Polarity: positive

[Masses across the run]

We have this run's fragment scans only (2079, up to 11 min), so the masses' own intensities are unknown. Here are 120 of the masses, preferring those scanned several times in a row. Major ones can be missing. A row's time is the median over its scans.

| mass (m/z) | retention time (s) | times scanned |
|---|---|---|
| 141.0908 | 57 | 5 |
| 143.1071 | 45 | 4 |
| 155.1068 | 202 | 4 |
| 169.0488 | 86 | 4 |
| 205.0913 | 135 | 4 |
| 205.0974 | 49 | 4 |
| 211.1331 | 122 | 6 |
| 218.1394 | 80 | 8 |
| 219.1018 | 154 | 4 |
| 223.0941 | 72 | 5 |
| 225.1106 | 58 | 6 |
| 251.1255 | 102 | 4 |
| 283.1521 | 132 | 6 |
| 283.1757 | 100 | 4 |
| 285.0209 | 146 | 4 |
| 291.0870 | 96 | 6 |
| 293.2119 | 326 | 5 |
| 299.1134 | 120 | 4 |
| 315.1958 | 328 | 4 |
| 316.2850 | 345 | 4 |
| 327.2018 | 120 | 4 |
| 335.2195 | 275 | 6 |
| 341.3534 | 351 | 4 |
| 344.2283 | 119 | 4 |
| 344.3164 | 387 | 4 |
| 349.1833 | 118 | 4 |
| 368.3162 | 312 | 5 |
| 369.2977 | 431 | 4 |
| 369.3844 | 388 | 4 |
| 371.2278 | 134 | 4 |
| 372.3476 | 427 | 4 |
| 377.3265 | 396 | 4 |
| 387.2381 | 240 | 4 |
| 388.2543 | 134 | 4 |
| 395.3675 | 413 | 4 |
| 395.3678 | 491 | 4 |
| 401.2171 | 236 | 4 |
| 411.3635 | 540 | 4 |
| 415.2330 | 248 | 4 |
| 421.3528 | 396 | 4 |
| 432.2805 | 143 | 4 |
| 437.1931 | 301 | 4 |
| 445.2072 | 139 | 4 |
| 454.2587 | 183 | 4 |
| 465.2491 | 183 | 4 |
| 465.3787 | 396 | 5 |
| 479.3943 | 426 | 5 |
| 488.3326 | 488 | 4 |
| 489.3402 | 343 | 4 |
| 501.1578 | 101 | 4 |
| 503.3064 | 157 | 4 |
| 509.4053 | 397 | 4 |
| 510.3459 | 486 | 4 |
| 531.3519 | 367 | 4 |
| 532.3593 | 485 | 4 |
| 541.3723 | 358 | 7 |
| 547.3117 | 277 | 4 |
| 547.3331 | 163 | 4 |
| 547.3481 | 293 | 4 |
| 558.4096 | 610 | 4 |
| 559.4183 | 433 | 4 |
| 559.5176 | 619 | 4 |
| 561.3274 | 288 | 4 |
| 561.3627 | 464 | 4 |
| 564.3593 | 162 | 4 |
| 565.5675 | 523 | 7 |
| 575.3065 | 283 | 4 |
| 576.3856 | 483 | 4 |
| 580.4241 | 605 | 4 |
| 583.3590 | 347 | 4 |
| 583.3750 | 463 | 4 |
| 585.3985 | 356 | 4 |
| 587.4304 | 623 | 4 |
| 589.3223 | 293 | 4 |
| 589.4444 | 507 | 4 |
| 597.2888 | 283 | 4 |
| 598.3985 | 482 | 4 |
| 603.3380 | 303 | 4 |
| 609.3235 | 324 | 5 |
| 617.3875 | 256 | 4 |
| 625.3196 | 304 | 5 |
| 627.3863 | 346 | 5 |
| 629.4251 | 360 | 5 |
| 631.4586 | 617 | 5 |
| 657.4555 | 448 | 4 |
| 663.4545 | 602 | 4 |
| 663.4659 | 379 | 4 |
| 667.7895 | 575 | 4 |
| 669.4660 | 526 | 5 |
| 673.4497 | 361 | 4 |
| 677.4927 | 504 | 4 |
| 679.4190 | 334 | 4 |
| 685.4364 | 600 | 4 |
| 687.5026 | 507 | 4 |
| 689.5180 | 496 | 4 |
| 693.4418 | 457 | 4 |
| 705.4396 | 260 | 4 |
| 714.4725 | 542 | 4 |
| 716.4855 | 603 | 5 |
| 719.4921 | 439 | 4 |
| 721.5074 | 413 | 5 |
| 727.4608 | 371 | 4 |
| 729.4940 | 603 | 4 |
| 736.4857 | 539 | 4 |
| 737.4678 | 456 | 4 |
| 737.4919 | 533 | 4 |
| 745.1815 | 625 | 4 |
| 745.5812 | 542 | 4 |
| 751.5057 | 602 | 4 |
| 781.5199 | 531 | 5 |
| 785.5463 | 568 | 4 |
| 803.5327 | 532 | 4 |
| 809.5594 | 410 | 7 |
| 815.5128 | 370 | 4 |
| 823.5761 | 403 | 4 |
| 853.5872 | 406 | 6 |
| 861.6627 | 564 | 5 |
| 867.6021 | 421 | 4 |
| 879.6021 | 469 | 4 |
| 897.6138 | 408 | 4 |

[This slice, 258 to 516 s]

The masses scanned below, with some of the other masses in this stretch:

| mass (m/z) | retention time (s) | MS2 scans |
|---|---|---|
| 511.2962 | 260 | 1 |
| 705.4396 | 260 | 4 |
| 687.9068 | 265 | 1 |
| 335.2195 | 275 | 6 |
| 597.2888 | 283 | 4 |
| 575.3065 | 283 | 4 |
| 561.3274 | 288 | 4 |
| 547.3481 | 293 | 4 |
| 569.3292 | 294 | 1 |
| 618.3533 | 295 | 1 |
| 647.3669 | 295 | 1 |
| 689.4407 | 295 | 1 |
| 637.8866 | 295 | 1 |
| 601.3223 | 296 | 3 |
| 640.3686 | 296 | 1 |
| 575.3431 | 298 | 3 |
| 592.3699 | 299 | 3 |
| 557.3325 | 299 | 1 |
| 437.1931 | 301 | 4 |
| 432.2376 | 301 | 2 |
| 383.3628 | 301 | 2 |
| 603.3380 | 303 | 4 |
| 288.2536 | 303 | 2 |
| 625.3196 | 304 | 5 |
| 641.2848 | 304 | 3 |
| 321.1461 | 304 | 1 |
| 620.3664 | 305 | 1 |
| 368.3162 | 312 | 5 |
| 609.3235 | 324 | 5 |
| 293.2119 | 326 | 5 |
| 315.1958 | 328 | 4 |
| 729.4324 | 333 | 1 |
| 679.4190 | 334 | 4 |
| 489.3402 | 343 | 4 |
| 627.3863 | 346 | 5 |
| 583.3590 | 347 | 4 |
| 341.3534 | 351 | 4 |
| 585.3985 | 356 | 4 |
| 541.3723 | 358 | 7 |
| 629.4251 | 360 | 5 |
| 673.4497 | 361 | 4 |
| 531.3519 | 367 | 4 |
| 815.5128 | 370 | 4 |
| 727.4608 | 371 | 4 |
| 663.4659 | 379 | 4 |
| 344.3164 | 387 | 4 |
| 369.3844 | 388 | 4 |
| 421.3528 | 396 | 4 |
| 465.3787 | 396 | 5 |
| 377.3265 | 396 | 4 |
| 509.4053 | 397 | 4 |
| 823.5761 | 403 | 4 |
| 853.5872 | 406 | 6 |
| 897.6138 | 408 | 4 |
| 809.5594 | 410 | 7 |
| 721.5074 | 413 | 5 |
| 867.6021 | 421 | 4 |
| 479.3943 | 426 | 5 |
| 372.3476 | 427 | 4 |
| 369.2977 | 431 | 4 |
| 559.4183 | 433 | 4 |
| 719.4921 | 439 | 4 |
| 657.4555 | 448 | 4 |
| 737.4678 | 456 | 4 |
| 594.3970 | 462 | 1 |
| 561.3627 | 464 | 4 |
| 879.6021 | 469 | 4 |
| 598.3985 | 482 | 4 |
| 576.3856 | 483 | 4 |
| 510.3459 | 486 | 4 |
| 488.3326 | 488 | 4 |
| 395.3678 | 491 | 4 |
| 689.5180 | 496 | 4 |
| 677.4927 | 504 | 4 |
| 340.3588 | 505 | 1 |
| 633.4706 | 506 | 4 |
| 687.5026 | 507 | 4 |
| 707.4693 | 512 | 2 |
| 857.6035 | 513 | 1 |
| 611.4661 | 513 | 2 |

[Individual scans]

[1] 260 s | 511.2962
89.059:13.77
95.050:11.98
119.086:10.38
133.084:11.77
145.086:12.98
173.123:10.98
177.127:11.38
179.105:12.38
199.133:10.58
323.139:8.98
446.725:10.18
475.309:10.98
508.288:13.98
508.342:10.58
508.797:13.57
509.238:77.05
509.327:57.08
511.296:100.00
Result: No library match. No formula scored well. Small ions: 145.086 C7H13O3+, 119.086 C9H11+, 89.059 C4H9O2+. Commonly read as 89.059 (polyethylene glycol unit), though other structures fit.

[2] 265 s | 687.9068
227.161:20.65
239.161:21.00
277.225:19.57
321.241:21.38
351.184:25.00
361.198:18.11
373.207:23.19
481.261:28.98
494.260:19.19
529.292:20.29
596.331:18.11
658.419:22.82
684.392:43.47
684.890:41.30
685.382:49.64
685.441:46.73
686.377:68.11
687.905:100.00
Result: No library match. No formula scored well.

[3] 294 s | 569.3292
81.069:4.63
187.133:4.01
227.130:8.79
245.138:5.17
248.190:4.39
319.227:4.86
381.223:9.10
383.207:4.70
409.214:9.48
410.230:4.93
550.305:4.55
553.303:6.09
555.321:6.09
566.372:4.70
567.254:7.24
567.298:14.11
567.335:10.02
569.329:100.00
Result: Tentative composition C30H49O10+. A better scan would help confirm this.

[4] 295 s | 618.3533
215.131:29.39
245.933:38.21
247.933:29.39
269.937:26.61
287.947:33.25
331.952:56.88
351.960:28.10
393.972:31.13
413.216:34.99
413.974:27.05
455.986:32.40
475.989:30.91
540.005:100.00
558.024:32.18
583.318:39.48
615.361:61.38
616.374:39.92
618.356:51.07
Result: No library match. No formula scored well.

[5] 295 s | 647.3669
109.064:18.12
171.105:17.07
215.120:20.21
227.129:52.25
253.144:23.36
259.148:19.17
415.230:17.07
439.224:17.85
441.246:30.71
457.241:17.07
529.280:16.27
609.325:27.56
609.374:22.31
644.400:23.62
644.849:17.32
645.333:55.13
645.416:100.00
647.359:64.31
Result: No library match. No formula scored well.

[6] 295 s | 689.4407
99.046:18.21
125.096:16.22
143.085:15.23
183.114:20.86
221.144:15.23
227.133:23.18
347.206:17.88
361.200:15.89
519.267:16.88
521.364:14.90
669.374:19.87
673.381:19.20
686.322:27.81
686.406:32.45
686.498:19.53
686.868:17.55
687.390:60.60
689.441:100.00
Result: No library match. No formula scored well. Small ions: 143.085 C11H11+, 125.096 C8H13O+.

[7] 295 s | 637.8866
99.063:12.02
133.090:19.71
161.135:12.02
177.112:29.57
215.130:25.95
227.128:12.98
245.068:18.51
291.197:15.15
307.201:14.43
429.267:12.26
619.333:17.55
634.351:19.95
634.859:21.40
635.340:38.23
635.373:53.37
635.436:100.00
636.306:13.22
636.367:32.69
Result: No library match. No formula scored well.

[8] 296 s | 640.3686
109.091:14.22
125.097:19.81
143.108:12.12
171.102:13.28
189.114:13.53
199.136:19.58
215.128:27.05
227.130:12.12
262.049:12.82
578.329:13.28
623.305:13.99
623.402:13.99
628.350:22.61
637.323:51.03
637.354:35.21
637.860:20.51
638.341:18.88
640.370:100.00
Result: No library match. No formula scored well. Small ions: 171.102 C9H15O3+.

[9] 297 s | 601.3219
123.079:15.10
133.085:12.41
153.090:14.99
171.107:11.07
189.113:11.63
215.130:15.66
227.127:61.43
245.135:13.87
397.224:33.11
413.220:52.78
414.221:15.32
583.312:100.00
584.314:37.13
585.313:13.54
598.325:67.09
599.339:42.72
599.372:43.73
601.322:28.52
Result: The ion is C30H49O12+. A better scan would help confirm this.

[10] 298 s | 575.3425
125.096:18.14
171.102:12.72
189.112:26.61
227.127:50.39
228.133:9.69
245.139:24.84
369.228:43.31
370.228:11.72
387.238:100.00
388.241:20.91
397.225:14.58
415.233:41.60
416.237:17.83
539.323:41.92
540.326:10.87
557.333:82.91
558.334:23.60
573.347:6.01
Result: Fragment formulas: 557.333 C29H49O10+, 539.323 C29H47O9+, 415.233 C21H35O8+, 387.238 C20H35O7+, 369.228 C20H33O6+, 227.127 C12H19O4+. Tentative composition C29H51O11+.

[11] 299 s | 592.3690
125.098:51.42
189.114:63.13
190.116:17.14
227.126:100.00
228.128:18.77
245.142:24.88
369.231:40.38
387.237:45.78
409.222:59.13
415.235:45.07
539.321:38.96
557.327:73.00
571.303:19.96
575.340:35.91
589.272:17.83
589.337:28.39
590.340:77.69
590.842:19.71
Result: The ion is C29H54NO11+. A better scan would help confirm this.

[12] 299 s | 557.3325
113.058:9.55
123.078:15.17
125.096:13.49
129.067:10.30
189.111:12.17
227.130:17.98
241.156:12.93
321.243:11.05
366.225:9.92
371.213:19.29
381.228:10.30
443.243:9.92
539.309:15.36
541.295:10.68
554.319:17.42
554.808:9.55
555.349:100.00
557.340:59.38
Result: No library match. No formula scored well. Small ions: 125.096 C8H13O+.

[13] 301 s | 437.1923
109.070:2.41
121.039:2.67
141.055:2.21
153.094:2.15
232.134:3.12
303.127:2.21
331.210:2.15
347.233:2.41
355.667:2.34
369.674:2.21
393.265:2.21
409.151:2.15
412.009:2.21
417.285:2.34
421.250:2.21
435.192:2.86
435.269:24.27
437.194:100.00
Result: Tentative composition C24H30NaO6+. A better scan would help confirm this.

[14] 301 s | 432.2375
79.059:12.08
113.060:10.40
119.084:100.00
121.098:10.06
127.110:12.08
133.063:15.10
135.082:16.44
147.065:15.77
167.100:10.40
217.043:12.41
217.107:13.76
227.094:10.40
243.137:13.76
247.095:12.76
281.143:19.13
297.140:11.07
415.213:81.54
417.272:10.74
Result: The ion is C24H34NO6+. A better scan would help confirm this.

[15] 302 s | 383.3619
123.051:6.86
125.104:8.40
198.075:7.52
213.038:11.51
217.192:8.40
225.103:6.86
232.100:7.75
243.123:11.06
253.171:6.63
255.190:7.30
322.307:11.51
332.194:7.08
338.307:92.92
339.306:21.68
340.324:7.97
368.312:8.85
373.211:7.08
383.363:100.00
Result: Tentative composition C23H47N2O2+. A better scan would help confirm this.

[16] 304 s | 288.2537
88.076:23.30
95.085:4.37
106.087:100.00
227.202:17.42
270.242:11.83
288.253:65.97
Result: Tentatively Lauryl diethanolamide, CCCCCCCCCCCC(=O)N(CCO)CCO or a related isomer (C16H33NO3, [M+H]+). A better scan would help confirm this. Confidence 0.54.

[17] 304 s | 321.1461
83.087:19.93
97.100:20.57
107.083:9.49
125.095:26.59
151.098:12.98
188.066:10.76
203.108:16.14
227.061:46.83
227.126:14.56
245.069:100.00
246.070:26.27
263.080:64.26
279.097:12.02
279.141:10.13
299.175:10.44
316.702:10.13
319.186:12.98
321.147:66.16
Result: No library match. No formula scored well.

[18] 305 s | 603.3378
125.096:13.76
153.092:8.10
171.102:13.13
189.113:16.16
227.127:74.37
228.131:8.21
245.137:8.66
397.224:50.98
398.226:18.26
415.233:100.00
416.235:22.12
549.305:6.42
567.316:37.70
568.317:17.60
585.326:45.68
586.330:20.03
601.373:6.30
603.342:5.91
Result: Tentative composition C30H51O12+. Another ion of the same compound would help confirm this. Confidence 0.89.

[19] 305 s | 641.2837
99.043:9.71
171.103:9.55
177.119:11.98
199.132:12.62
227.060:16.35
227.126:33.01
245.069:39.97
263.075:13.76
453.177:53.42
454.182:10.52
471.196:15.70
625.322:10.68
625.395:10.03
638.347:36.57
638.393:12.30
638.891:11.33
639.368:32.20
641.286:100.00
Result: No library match. No formula scored well.

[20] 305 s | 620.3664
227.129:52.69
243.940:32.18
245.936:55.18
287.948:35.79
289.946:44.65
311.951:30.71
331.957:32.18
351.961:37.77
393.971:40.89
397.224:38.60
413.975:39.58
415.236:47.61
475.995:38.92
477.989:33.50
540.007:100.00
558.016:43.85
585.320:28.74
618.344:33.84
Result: The ion is C30H54NO12+. A better scan would help confirm this. Much of the strong signal is not assigned to this ion.

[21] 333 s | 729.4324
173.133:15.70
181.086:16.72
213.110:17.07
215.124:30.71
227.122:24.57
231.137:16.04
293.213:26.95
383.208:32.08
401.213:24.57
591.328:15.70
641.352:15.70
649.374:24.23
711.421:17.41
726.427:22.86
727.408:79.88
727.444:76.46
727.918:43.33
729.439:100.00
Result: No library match. No formula scored well. Precursor loses H2O to 711.421. Small ions: 173.133 C13H17+.

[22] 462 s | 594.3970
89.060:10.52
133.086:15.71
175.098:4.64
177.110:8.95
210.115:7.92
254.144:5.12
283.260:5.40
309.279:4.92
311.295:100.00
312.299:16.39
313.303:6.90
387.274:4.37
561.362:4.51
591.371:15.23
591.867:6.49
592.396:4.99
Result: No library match. No formula scored well. Small ions: 133.086 C6H13O3+, 89.060 C4H9O2+. Commonly read as 133.086 (polyethylene glycol unit), though other structures fit.

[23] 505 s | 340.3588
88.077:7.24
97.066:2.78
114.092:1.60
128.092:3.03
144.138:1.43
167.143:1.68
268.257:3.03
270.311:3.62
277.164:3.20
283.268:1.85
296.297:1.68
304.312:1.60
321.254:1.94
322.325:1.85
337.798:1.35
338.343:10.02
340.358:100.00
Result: Tentative composition C22H46NO+. A better scan would help confirm this.

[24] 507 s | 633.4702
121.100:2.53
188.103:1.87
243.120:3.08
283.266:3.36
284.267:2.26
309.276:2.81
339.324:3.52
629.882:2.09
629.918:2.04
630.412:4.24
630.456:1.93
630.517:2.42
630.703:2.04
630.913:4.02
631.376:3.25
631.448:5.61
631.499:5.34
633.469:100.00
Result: Tentative composition C38H65O7+. A better scan would help confirm this.

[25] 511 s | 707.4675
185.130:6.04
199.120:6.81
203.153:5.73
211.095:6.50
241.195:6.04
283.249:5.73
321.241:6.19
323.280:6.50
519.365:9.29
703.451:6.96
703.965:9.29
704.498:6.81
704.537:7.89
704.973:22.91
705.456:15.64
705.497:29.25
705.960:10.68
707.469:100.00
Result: Tentative composition C38H68NaO10+. Another ion of the same compound would help confirm this.

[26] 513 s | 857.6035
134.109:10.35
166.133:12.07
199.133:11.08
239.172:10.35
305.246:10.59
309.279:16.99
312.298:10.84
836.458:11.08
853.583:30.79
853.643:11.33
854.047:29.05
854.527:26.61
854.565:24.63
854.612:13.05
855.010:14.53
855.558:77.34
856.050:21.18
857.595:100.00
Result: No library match. No formula scored well. Small ions: 166.133 C9H16N3+.

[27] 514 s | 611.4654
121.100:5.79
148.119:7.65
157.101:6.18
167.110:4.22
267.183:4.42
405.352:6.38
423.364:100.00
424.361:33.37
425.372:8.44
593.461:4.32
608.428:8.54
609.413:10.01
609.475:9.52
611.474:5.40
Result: Tentative composition C39H63O5+. A better scan would help confirm this.

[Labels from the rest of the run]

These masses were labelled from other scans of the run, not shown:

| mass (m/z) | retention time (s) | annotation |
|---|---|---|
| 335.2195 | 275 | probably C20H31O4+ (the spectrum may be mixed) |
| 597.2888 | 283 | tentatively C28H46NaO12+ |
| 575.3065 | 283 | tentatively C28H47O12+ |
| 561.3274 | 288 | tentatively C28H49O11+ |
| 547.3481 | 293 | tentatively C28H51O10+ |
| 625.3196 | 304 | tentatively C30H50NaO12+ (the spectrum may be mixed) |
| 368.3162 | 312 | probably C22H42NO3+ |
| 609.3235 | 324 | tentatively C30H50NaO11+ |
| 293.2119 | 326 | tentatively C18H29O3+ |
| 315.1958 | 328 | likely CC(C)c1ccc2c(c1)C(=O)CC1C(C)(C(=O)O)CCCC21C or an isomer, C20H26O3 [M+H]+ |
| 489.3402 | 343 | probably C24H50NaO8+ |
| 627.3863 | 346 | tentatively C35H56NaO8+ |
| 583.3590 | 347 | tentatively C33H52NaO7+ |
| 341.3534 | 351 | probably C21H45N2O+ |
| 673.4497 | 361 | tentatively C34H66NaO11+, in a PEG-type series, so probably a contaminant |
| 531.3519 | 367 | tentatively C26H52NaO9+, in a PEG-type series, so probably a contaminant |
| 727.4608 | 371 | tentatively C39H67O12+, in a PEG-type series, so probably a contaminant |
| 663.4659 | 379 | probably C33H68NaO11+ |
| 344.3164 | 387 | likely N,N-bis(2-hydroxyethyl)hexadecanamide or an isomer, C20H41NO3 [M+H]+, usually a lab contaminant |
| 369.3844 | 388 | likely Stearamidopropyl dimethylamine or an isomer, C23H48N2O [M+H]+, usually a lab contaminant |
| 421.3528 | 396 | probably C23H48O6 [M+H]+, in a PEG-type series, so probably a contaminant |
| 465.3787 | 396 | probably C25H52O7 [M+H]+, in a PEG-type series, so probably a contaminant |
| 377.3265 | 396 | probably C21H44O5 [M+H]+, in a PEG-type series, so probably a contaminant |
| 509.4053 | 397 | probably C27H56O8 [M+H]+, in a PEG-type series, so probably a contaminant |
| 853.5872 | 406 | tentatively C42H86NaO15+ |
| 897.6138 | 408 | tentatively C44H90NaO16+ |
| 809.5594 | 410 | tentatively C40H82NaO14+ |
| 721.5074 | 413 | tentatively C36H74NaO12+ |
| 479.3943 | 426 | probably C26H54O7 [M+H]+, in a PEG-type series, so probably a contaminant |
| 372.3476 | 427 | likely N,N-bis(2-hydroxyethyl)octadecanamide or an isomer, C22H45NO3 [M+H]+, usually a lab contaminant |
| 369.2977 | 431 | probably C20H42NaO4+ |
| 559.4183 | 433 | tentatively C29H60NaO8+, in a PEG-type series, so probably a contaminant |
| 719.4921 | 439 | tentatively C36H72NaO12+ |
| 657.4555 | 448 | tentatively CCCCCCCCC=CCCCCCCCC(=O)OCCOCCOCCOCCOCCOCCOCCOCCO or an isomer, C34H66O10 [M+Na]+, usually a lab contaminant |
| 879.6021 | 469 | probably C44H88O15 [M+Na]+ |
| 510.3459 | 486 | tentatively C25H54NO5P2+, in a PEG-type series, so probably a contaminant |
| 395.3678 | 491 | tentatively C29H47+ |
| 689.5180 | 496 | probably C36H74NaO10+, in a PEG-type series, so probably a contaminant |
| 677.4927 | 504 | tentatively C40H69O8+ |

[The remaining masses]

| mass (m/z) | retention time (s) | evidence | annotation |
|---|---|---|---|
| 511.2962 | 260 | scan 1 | unassigned |
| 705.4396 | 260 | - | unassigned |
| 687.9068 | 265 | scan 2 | unassigned |
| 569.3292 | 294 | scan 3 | tentatively C30H49O10+ |
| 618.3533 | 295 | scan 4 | unassigned |
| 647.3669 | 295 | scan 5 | unassigned |
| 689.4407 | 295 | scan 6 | unassigned |
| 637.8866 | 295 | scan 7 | unassigned |
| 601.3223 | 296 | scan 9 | probably C30H49O12+ |
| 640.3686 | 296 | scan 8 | unassigned |
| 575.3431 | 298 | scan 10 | tentatively C29H51O11+ |
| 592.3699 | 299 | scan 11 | probably C29H54NO11+ |
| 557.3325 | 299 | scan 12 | unassigned |
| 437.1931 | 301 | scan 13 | tentatively C24H30NaO6+ |
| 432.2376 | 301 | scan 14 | probably C24H34NO6+ |
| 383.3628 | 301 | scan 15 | tentatively C23H47N2O2+ |
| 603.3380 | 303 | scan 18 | tentatively C30H51O12+ |
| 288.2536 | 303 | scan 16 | tentatively Lauryl diethanolamide or an isomer, C16H33NO3 [M+H]+, usually a lab contaminant |
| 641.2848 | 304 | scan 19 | unassigned |
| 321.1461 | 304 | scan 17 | unassigned |
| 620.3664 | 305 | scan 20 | probably C30H54NO12+ (the spectrum may be mixed) |
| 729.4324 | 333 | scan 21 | unassigned |
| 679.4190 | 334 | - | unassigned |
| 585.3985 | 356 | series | probably an ethoxylated polymer, one of a series 44.026 Da apart in neutral mass |
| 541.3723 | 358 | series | probably an ethoxylated polymer, one of a series 44.026 Da apart in neutral mass |
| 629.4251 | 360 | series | probably an ethoxylated polymer, one of a series 44.026 Da apart in neutral mass |
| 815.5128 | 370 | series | probably an ethoxylated polymer, one of a series 44.026 Da apart in neutral mass |
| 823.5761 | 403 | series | probably an ethoxylated polymer, one of a series 44.026 Da apart in neutral mass |
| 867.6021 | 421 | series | probably an ethoxylated polymer, one of a series 44.026 Da apart in neutral mass |
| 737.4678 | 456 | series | probably an ethoxylated polymer, one of a series 44.026 Da apart in neutral mass |
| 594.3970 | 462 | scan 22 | unassigned |
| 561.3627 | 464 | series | probably an ethoxylated polymer, one of a series 44.026 Da apart in neutral mass |
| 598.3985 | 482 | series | probably an ethoxylated polymer, one of a series 44.026 Da apart in neutral mass |
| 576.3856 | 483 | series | probably an ethoxylated polymer, one of a series 44.026 Da apart in neutral mass |
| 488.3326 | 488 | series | probably an ethoxylated polymer, one of a series 44.026 Da apart in neutral mass |
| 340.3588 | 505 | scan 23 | tentatively C22H46NO+ |
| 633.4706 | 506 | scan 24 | tentatively C38H65O7+ |
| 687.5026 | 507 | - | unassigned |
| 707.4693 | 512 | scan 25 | tentatively C38H68NaO10+ |
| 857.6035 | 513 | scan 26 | unassigned |
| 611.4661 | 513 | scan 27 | tentatively C39H63O5+ |